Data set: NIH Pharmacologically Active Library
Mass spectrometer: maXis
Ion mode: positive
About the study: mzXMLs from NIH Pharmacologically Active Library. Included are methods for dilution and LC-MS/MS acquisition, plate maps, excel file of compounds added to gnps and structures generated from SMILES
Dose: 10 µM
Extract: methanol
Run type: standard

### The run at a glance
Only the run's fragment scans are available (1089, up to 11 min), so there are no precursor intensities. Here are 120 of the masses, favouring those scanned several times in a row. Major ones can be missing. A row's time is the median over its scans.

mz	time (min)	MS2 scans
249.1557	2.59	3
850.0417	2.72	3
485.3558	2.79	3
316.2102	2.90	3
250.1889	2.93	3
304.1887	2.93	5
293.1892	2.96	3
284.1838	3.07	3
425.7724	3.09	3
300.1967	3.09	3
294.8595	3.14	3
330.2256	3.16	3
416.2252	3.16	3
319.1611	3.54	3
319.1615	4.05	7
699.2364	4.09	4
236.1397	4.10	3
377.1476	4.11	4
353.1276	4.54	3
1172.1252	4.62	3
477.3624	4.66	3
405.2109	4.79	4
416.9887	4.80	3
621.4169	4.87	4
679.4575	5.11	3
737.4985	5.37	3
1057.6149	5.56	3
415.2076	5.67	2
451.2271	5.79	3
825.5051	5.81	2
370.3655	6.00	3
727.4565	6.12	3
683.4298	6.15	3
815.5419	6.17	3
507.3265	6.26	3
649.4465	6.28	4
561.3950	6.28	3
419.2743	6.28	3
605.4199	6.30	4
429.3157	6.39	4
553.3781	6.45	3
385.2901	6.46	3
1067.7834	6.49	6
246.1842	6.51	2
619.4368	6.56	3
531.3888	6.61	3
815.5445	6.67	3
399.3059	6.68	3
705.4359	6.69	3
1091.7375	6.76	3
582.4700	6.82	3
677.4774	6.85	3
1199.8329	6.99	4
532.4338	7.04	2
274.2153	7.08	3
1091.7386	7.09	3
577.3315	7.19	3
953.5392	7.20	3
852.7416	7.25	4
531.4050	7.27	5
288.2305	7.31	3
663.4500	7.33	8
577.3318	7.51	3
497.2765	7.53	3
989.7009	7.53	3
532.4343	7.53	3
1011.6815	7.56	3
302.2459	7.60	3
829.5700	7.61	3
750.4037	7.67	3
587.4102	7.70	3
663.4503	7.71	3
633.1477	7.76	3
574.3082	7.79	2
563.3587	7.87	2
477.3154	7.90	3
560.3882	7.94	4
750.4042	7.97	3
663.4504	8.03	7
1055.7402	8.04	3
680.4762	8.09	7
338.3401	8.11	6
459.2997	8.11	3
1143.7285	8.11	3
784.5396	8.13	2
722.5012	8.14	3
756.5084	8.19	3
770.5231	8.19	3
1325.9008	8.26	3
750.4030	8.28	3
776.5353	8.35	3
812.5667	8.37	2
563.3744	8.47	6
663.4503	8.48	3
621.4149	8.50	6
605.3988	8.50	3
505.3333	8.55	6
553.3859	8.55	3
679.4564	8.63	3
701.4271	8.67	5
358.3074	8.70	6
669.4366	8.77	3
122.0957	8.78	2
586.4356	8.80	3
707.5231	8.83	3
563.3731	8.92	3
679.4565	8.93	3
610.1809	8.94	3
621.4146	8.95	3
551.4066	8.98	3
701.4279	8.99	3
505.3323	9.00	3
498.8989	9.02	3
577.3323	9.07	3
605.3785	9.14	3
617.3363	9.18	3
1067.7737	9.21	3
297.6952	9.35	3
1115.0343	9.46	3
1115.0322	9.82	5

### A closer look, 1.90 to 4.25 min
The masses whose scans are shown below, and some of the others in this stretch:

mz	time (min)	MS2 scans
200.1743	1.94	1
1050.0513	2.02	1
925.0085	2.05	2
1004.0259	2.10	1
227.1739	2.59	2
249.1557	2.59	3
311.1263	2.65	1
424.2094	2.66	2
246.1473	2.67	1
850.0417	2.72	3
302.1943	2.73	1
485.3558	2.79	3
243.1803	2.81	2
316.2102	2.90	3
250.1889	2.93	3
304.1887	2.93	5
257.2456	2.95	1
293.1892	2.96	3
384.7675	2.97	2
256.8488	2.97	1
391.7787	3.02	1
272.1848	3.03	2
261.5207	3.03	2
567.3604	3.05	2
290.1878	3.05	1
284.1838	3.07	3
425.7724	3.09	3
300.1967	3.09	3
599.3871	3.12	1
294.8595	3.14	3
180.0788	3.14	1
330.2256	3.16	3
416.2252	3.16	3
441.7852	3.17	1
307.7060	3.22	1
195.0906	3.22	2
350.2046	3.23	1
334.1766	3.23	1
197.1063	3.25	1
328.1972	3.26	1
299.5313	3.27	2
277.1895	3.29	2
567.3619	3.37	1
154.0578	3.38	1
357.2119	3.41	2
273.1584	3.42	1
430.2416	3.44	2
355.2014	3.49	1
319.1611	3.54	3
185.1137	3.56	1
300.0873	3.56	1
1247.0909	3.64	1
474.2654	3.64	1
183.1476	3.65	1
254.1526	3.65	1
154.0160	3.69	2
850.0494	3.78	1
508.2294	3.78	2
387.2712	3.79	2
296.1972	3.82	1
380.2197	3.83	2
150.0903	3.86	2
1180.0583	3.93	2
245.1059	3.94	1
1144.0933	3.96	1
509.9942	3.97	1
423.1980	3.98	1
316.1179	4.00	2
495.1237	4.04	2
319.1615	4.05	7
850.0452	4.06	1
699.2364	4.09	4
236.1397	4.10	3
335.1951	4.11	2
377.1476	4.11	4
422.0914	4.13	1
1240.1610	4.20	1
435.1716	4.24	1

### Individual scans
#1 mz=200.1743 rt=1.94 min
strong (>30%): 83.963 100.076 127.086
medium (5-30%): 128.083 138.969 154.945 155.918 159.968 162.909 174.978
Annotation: Diethylcarbamazine, CCN(CC)C(=O)N1CCN(C)CC1; C10H21N3O, [M+H]+. No standard was run. Some main peaks are unassigned, so the spectrum may be mixed.

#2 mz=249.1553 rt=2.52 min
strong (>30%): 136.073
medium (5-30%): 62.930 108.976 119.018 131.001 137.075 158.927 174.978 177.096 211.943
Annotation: Tentative composition C12H22N2NaO2+. A better scan would help confirm this. Some main peaks are unassigned, so the spectrum may be mixed.

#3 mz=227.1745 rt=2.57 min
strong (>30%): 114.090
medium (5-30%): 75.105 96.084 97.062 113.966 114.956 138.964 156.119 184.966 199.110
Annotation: Tentative composition C12H23N2O2+. A better scan would help confirm this. Some main peaks are unassigned, so the spectrum may be mixed.

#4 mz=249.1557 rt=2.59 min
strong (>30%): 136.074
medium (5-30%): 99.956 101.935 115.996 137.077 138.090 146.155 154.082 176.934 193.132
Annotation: Tentative composition C12H22N2NaO2+. (p = 0.73).
Peak formulas, by exact mass: 146.155 = C8H20NO+ (C4H2NNaO lost); 154.082 = C6H13NNaO2+ (C6H9N lost)

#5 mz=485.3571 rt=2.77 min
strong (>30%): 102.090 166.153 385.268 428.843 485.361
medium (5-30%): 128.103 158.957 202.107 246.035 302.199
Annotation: Tentative composition C26H49N2O6+. A better scan would help confirm this.

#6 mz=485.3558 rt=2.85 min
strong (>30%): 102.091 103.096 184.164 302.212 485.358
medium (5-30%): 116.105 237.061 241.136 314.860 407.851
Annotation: Tentative composition C26H49N2O6+. A better scan would help confirm this.

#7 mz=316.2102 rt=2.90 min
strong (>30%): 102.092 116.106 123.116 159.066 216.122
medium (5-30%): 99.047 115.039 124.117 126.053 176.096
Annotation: Tentative composition C16H30NO5+. (p = 0.60).
Candidates for C16H29NO5 [M+H]+, with the chance of each: 18% COC(=O)CCC(=O)OCCN1C(C)(C)CC(O)CC1(C)C; 4% C=C(CC(=O)OC)OOCCN1C(C)(C)CC(O)CC1(C)C; 4% COC(=O)CCC(=O)OCCN1C(C)(C)CCC(O)C1(C)C; 74% other
Peak formulas, by exact mass: 102.092 = C5H12NO+; 115.039 = C5H7O3+; 116.106 = C6H14NO+; 123.116 = C9H15+ (C7H15NO5 lost); 126.053 = C6H8NO2+ (C10H22O3 lost); 159.066 = C7H11O4+ (C9H19NO lost); 216.122 = C10H18NO4+ (C6H12O lost)

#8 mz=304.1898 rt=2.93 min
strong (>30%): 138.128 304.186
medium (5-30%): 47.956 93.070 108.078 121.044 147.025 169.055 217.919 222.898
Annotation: Tentative composition C18H26NO3+. Some main peaks are unassigned, so the spectrum may be mixed.

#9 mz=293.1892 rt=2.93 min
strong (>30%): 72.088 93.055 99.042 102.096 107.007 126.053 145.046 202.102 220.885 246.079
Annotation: Tentative composition C16H25N2O3+. A better scan would help confirm this. Some main peaks are unassigned, so the spectrum may be mixed.

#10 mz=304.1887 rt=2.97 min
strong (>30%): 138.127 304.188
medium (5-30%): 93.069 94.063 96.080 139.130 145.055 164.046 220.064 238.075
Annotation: Tentative composition C18H26NO3+. (p = 0.88).
Peak formulas, by exact mass: 93.069 = C7H9+; 94.063 = C6H8N+; 96.080 = C6H10N+; 138.127 = C9H16N+ (C9H10O3 lost); 304.188 = C18H26NO3+ (precursor)

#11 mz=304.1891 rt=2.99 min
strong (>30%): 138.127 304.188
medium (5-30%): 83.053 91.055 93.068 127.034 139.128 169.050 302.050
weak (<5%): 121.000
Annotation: The ion is C18H26NO3+. (p = 0.92).
Peak formulas, by exact mass: 91.055 = C7H7+; 93.068 = C7H9+; 138.127 = C9H16N+ (C9H10O3 lost); 304.188 = C18H26NO3+ (precursor)

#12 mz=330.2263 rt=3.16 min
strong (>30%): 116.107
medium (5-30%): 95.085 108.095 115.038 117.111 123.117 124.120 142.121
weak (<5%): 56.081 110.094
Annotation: Ion C17H32NO5+, likely [M+H]+ of C17H31NO5; structure open. (p = 0.86).
Peak formulas, by exact mass: 95.085 = C7H11+; 115.038 = C5H7O3+; 116.107 = C6H14NO+; 123.117 = C9H15+; 142.121 = C8H16NO+ (C9H16O4 lost)

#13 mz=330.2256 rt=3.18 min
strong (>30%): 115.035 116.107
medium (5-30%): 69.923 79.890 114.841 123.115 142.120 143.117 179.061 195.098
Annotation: The ion is C17H32NO5+. A better scan would help confirm this. Some main peaks are unassigned, so the spectrum may be mixed.

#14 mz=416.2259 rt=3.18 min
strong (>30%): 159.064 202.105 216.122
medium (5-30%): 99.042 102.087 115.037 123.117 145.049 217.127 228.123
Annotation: Ion C20H34NO8+, likely [M+H]+ of C20H33NO8; structure open. (p = 0.95).
Candidates for C20H33NO8 [M+H]+, with the chance of each: 17% COC(=O)CCC(=O)OCCN1C(C)(C)CC(OC(=O)CCC(=O)O)CC1(C)C (in silico); 83% other
Peak formulas, by exact mass: 115.037 = C5H7O3+; 123.117 = C9H15+; 145.049 = C6H9O4+; 159.064 = C7H11O4+; 202.105 = C9H16NO4+; 216.122 = C10H18NO4+; 228.123 = C11H18NO4+ (C9H16O4 lost)

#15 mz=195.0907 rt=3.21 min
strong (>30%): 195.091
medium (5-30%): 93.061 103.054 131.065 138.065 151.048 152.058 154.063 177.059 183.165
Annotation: Tentative composition C13H11N2+. A better scan would help confirm this. Some main peaks are unassigned, so the spectrum may be mixed.

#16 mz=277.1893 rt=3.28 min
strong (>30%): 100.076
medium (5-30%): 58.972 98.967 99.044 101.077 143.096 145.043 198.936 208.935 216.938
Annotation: Molindone, CCc1c(C)[nH]c2c1C(=O)C(CN1CCOCC1)CC2; C16H24N2O2, [M+H]+. No standard was run. Some main peaks are unassigned, so the spectrum may be mixed.

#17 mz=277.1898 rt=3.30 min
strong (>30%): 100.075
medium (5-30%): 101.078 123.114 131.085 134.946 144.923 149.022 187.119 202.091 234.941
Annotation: Molindone, CCc1c(C)[nH]c2c1C(=O)C(CN1CCOCC1)CC2; C16H24N2O2, [M+H]+. No standard was run. (p = 0.95).
Candidates for C16H24N2O2 [M+H]+, with the chance of each: 95% Molindone, CCc1c(C)[nH]c2c1C(=O)C(CN1CCOCC1)CC2; 5% other
Peak formulas, by exact mass: 100.075 = C5H10NO+ methylene-morpholinium; 131.085 = C10H11+ (C6H14N2O2 lost)

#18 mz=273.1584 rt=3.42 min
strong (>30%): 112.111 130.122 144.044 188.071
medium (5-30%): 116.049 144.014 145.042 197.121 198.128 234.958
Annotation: Likely 2-piperidin-1-ylethyl 1H-indole-3-carboxylate, O=C(OCCN1CCCCC1)c1c[nH]c2ccccc12 (C16H20N2O2, [M+H]+). (p = 0.79).
Candidates for C16H20N2O2 [M+H]+, with the chance of each: 79% 2-piperidin-1-ylethyl 1H-indole-3-carboxylate, O=C(OCCN1CCCCC1)c1c[nH]c2ccccc12; 21% other
Peak formulas, by exact mass: 112.111 = C7H14N+ from *CCN1CCCCC1; 116.049 = C8H6N+ from *c1c[nH]c2ccccc12; 130.122 = C7H16NO+ from *OCCN1CCCCC1; 144.044 = C9H6NO+ from *C(=O)c1c[nH]c2ccccc12; 188.071 = C11H10NO2+ from *CCOC(=O)c1c[nH]c2ccccc12; 198.128 = C14H16N+ (C2H5NO2 lost)

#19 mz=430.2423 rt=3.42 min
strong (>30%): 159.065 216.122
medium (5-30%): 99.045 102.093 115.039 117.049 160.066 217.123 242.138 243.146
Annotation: Likely COC(=O)CCC(=O)OCCN1C(C)(C)CC(OC(=O)CCC(=O)OC)CC1(C)C (C21H35NO8, [M+H]+). (p = 0.74).
Candidates for C21H35NO8 [M+H]+, with the chance of each: 74% COC(=O)CCC(=O)OCCN1C(C)(C)CC(OC(=O)CCC(=O)OC)CC1(C)C; 26% other
Peak formulas, by exact mass: 99.045 = C5H7O2+; 115.039 = C5H7O3+ from *C(=O)CCC(=O)OC; 159.065 = C7H11O4+ from *CCOC(=O)CCC(=O)OC; 216.122 = C10H18NO4+; 242.138 = C12H20NO4+ (C9H16O4 lost)

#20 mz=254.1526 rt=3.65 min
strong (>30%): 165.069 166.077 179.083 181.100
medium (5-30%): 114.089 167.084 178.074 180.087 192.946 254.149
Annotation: nefopam, CN1CCOC(c2ccccc2)c2ccccc2C1; C17H19NO, [M+H]+. No standard was run. (p = 0.95).
Candidates for C17H19NO [M+H]+, with the chance of each: 95% nefopam, CN1CCOC(c2ccccc2)c2ccccc2C1; 5% other
Peak formulas, by exact mass: 114.089 = C6H12NO+ (C11H8 lost); 165.069 = C13H9+ (C4H11NO lost); 167.084 = C13H11+ (C4H9NO lost); 179.083 = C14H11+ (C3H9NO lost); 181.100 = C14H13+ (C3H7NO lost)

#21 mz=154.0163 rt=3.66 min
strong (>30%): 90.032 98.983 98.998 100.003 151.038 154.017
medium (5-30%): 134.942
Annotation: Tentative composition C6H5ClN3+. A better scan would help confirm this.

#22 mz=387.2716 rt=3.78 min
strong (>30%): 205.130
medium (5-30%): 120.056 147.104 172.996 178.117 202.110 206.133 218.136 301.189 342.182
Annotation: The ion is C20H36N4NaO2+. A better scan would help confirm this. (p = 0.93).
Peak formulas, by exact mass: 205.130 = C10H18N2NaO+ (C10H18N2O lost); 301.189 = C16H26N2NaO2+ (C4H10N2 lost)

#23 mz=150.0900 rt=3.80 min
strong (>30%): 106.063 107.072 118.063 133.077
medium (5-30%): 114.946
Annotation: Tentative composition C9H12NO+. (p = 0.51).
Candidates for C9H11NO [M+H]+, with the chance of each: 28% N-(2,4-Dimethylphenyl)formamide, Cc1ccc(NC=O)c(C)c1; 72% other
Peak formulas, by exact mass: 106.063 = C7H8N+ (C2H4O lost)

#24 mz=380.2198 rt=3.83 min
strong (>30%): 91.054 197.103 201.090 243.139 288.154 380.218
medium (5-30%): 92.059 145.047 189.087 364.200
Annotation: Tentatively donepezil, COc1cc2c(cc1OC)C(=O)C(CC1CCN(Cc3ccccc3)CC1)C2 (C24H29NO3, [M+H]+).

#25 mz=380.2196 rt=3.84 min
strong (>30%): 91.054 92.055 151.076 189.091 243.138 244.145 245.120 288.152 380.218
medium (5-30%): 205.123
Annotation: Tentatively donepezil, COc1cc2c(cc1OC)C(=O)C(CC1CCN(Cc3ccccc3)CC1)C2 (C24H29NO3, [M+H]+). (p = 0.57).
Candidates for C24H29NO3 [M+H]+, with the chance of each: 57% donepezil, COc1cc2c(cc1OC)C(=O)C(CC1CCN(Cc3ccccc3)CC1)C2; 43% other
Peak formulas, by exact mass: 91.054 = C7H7+; 151.076 = C9H11O2+; 189.091 = C12H13O2+ (C12H17NO lost); 205.123 = C13H17O2+ (C11H13NO lost); 243.138 = C16H19O2+ (C8H11NO lost); 380.218 = C24H30NO3+ (precursor)

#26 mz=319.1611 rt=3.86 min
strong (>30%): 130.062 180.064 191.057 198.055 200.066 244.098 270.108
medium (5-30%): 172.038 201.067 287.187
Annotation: Tentatively Fluvoxamine, COCCCCC(=NOCCN)c1ccc(C(F)(F)F)cc1 (C15H21F3N2O2, [M+H]+). (p = 0.61). Likely class: Benzene and substituted derivatives.
Candidates for C15H21F3N2O2 [M+H]+, with the chance of each: 61% Fluvoxamine, COCCCCC(=NOCCN)c1ccc(C(F)(F)F)cc1; 39% other
Peak formulas, by exact mass: 180.064 = C7H9F3NO+ (C8H13NO lost); 200.066 = C10H9F3N+ (C5H13NO2 lost); 270.108 = C14H15F3NO+

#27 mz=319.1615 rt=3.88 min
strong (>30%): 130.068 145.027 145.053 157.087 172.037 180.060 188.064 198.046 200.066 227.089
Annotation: Tentatively Fluvoxamine, COCCCCC(=NOCCN)c1ccc(C(F)(F)F)cc1 (C15H21F3N2O2, [M+H]+). (p = 0.61). Likely class: Benzene and substituted derivatives.
Candidates for C15H21F3N2O2 [M+H]+, with the chance of each: 61% Fluvoxamine, COCCCCC(=NOCCN)c1ccc(C(F)(F)F)cc1; 4% NCCON=C(CCCCCO)c1ccc(C(F)(F)F)cc1 (in silico); 35% other
Peak formulas, by exact mass: 130.068 = C6H9FNO+ (C9H13F2NO lost); 200.066 = C10H9F3N+ (C5H13NO2 lost); 227.089 = C12H13F2O2+ (C3H9FN2 lost)

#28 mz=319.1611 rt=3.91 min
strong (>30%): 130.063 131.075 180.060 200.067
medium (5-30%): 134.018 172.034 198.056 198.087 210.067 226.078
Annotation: Fluvoxamine, COCCCCC(=NOCCN)c1ccc(C(F)(F)F)cc1; C15H21F3N2O2, [M+H]+. No standard was run. (p = 0.99).
Candidates for C15H21F3N2O2 [M+H]+, with the chance of each: 99% Fluvoxamine, COCCCCC(=NOCCN)c1ccc(C(F)(F)F)cc1; 1% other
Peak formulas, by exact mass: 130.063 = C9H8N+; 200.067 = C10H9F3N+ (C5H13NO2 lost)

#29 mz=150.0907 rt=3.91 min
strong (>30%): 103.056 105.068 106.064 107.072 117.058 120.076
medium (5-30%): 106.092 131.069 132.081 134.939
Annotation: Ion C9H12NO+, likely [M+H]+ of C9H11NO; structure open. (p = 0.92).
Candidates for C9H11NO [M+H]+, with the chance of each: 38% N-(2,4-Dimethylphenyl)formamide, Cc1ccc(NC=O)c(C)c1; 62% other
Peak formulas, by exact mass: 103.056 = C8H7+ (CH5NO lost); 106.064 = C7H8N+ (C2H4O lost); 132.081 = C9H10N+ (H2O lost)

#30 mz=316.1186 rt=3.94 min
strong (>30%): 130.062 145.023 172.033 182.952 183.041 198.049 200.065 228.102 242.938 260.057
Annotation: Tentative composition C17H19ClN3O+. A better scan would help confirm this. Some main peaks are unassigned, so the spectrum may be mixed.

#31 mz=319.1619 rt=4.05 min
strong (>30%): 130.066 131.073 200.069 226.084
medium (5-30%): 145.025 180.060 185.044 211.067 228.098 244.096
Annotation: Likely Fluvoxamine, COCCCCC(=NOCCN)c1ccc(C(F)(F)F)cc1 (C15H21F3N2O2, [M+H]+). (p = 0.78). Likely class: Benzene and substituted derivatives.
Candidates for C15H21F3N2O2 [M+H]+, with the chance of each: 78% Fluvoxamine, COCCCCC(=NOCCN)c1ccc(C(F)(F)F)cc1; 22% other
Peak formulas, by exact mass: 145.025 = C7H4F3+ from *c1ccc(C(F)(F)F)cc1; 200.069 = C10H9F3N+ (C5H13NO2 lost); 211.067 = C7H10F3N2O2+ (C8H12 lost); 226.084 = C12H11F3N+; 228.098 = C12H13F3N+ (C3H9NO2 lost); 244.096 = C12H13F3NO+ (C3H9NO lost)

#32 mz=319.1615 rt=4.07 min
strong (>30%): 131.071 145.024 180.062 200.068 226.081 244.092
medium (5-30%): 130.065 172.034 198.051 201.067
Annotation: Likely Fluvoxamine, COCCCCC(=NOCCN)c1ccc(C(F)(F)F)cc1 (C15H21F3N2O2, [M+H]+). (p = 0.78).
Candidates for C15H21F3N2O2 [M+H]+, with the chance of each: 78% Fluvoxamine, COCCCCC(=NOCCN)c1ccc(C(F)(F)F)cc1; 3% CNCCON=C(CCCCO)c1ccc(C(F)(F)F)cc1 (in silico); 19% other
Peak formulas, by exact mass: 145.024 = C7H4F3+ from *c1ccc(C(F)(F)F)cc1; 180.062 = C7H9F3NO+ (C8H13NO lost); 200.068 = C10H9F3N+ (C5H13NO2 lost); 226.081 = C12H11F3N+; 244.092 = C12H13F3NO+ (C3H9NO lost)

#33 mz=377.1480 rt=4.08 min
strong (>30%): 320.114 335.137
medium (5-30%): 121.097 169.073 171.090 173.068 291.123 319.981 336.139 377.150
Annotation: Likely CCc1cc2c(=O)c(-c3nc4ccccc4n3C)c(C)oc2cc1OC(C)=O (C22H20N2O4, [M+H]+). (p = 0.83).
Candidates for C22H20N2O4 [M+H]+, with the chance of each: 83% CCc1cc2c(=O)c(-c3nc4ccccc4n3C)c(C)oc2cc1OC(C)=O; 17% other
Peak formulas, by exact mass: 171.090 = C11H11N2+; 335.137 = C20H19N2O3+ (C2H2O lost); 377.150 = C22H21N2O4+ (precursor)

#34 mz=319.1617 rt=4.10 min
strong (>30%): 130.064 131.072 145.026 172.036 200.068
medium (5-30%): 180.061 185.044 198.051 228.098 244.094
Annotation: Likely Fluvoxamine, COCCCCC(=NOCCN)c1ccc(C(F)(F)F)cc1 (C15H21F3N2O2, [M+H]+). (p = 0.78). Likely class: Benzene and substituted derivatives.
Candidates for C15H21F3N2O2 [M+H]+, with the chance of each: 78% Fluvoxamine, COCCCCC(=NOCCN)c1ccc(C(F)(F)F)cc1; 3% CNCCON=C(CCCCO)c1ccc(C(F)(F)F)cc1 (in silico); 19% other
Peak formulas, by exact mass: 172.036 = C8H5F3N+ (C7H17NO2 lost); 180.061 = C7H9F3NO+ (C8H13NO lost); 200.068 = C10H9F3N+ (C5H13NO2 lost); 228.098 = C12H13F3N+ (C3H9NO2 lost); 244.094 = C12H13F3NO+ (C3H9NO lost)

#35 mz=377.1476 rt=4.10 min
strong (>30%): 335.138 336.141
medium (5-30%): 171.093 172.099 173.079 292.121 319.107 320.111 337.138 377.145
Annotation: Likely CCc1cc2c(=O)c(-c3nc4ccccc4n3C)c(C)oc2cc1OC(C)=O (C22H20N2O4, [M+H]+). (p = 0.83).
Candidates for C22H20N2O4 [M+H]+, with the chance of each: 83% CCc1cc2c(=O)c(-c3nc4ccccc4n3C)c(C)oc2cc1OC(C)=O; 17% other
Peak formulas, by exact mass: 173.079 = C8H13O4+; 319.107 = C19H15N2O3+ (C3H6O lost); 335.138 = C20H19N2O3+ (C2H2O lost); 377.145 = C22H21N2O4+ (precursor)

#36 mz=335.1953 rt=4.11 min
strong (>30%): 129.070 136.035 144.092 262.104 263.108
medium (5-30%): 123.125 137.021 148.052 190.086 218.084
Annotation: Likely Nitrocaramiphen, CCN(CC)CCOC(=O)C1(c2ccc([N+](=O)[O-])cc2)CCCC1 (C18H26N2O4, [M+H]+). (p = 0.83).
Candidates for C18H26N2O4 [M+H]+, with the chance of each: 83% Nitrocaramiphen, CCN(CC)CCOC(=O)C1(c2ccc([N+](=O)[O-])cc2)CCCC1; 17% other
Peak formulas, by exact mass: 129.070 = C10H9+; 137.021 = C7H5O3+ (C11H22N2O lost); 190.086 = C11H12NO2+ from *C1(c2ccc([N+](=O)[O-])cc2)CCCC1; 262.104 = C14H16NO4+ from *CCOC(=O)C1(c2ccc([N+](=O)[O-])cc2)CCCC1

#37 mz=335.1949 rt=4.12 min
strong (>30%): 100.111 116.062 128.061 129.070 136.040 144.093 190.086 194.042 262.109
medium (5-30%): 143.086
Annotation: Nitrocaramiphen, CCN(CC)CCOC(=O)C1(c2ccc([N+](=O)[O-])cc2)CCCC1; C18H26N2O4, [M+H]+. No standard was run. (p = 1.00).
Candidates for C18H26N2O4 [M+H]+, with the chance of each: 100% Nitrocaramiphen, CCN(CC)CCOC(=O)C1(c2ccc([N+](=O)[O-])cc2)CCCC1; 0% other
Peak formulas, by exact mass: 100.111 = C6H14N+ from *CCN(CC)CC; 129.070 = C10H9+; 136.040 = C7H6NO2+ (C11H21NO2 lost); 143.086 = C11H11+ (C7H16N2O4 lost); 190.086 = C11H12NO2+ from *C1(c2ccc([N+](=O)[O-])cc2)CCCC1; 262.109 = C14H16NO4+ from *CCOC(=O)C1(c2ccc([N+](=O)[O-])cc2)CCCC1

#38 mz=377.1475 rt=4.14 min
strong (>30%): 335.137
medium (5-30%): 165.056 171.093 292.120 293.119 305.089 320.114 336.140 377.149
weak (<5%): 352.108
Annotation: Likely CCc1cc2c(=O)c(-c3nc4ccccc4n3C)c(C)oc2cc1OC(C)=O (C22H20N2O4, [M+H]+). (p = 0.83).
Candidates for C22H20N2O4 [M+H]+, with the chance of each: 83% CCc1cc2c(=O)c(-c3nc4ccccc4n3C)c(C)oc2cc1OC(C)=O; 17% other
Peak formulas, by exact mass: 171.093 = C11H11N2+; 305.089 = C18H13N2O3+ (C4H8O lost); 335.137 = C20H19N2O3+ (C2H2O lost); 377.149 = C22H21N2O4+ (precursor)

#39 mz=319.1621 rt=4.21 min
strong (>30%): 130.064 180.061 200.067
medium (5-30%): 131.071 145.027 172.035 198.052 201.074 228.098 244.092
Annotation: Fluvoxamine, COCCCCC(=NOCCN)c1ccc(C(F)(F)F)cc1; C15H21F3N2O2, [M+H]+. No standard was run. (p = 0.98).
Candidates for C15H21F3N2O2 [M+H]+, with the chance of each: 98% Fluvoxamine, COCCCCC(=NOCCN)c1ccc(C(F)(F)F)cc1; 2% other
Peak formulas, by exact mass: 130.064 = C9H8N+; 172.035 = C8H5F3N+ (C7H17NO2 lost); 180.061 = C7H9F3NO+ (C8H13NO lost); 200.067 = C10H9F3N+ (C5H13NO2 lost); 228.098 = C12H13F3N+ (C3H9NO2 lost); 244.092 = C12H13F3NO+ (C3H9NO lost)

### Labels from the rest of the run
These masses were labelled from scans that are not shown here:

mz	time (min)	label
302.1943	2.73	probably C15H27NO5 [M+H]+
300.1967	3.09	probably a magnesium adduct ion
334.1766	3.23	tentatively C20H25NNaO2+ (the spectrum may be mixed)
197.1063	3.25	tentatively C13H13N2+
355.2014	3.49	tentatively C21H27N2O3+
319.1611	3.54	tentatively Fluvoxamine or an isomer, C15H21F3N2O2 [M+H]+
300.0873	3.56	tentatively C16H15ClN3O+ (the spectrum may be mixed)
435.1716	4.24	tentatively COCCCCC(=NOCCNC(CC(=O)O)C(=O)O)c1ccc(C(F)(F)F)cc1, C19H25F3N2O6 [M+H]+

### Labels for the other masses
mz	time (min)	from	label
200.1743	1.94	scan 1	likely Diethylcarbamazine, C10H21N3O [M+H]+ (the spectrum may be mixed)
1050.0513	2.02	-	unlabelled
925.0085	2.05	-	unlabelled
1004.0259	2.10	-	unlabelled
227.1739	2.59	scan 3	tentatively C12H23N2O2+ (the spectrum may be mixed)
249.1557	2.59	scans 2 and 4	tentatively C12H22N2NaO2+ (the spectrum may be mixed)
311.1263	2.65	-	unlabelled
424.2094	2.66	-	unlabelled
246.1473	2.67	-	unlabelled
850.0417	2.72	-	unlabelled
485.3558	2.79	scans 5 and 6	tentatively C26H49N2O6+
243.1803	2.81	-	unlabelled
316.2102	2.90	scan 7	tentatively C16H30NO5+
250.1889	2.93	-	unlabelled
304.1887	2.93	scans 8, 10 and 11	tentatively C18H26NO3+ (the spectrum may be mixed)
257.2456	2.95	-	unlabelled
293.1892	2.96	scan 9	tentatively C16H25N2O3+ (the spectrum may be mixed)
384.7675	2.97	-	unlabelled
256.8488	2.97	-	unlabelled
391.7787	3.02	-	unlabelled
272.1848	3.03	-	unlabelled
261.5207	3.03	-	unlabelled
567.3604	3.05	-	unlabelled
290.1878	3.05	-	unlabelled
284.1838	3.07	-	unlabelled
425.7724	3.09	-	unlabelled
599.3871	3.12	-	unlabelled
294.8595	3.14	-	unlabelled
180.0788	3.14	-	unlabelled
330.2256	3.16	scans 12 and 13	probably C17H31NO5 [M+H]+
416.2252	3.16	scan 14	probably C20H33NO8 [M+H]+
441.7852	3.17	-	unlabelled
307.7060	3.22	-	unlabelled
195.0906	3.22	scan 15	tentatively C13H11N2+ (the spectrum may be mixed)
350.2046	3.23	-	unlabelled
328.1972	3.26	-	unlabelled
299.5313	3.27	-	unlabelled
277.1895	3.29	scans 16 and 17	likely Molindone, C16H24N2O2 [M+H]+ (the spectrum may be mixed)
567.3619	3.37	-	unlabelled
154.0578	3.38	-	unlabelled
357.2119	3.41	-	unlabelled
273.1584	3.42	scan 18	likely 2-piperidin-1-ylethyl 1H-indole-3-carboxylate, C16H20N2O2 [M+H]+
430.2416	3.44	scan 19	likely COC(=O)CCC(=O)OCCN1C(C)(C)CC(OC(=O)CCC(=O)OC)CC1(C)C, C21H35NO8 [M+H]+, usually a lab contaminant
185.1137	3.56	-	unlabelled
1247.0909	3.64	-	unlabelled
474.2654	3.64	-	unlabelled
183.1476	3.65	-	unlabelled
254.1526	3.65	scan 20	nefopam, C17H19NO [M+H]+
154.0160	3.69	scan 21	tentatively C6H5ClN3+
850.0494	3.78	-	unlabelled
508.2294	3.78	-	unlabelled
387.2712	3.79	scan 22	probably C20H36N4NaO2+
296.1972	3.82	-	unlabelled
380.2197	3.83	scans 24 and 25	tentatively donepezil, C24H29NO3 [M+H]+
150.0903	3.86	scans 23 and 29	probably C9H11NO [M+H]+
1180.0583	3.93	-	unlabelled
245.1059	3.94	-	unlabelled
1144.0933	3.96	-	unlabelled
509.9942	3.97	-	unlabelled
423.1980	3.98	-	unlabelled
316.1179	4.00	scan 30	tentatively C17H19ClN3O+ (the spectrum may be mixed)
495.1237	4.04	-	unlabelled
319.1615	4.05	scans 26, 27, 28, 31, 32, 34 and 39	Fluvoxamine, C15H21F3N2O2 [M+H]+
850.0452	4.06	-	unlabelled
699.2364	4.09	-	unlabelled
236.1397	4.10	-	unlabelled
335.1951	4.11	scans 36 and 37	likely Nitrocaramiphen, C18H26N2O4 [M+H]+
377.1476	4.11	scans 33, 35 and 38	likely CCc1cc2c(=O)c(-c3nc4ccccc4n3C)c(C)oc2cc1OC(C)=O, C22H20N2O4 [M+H]+
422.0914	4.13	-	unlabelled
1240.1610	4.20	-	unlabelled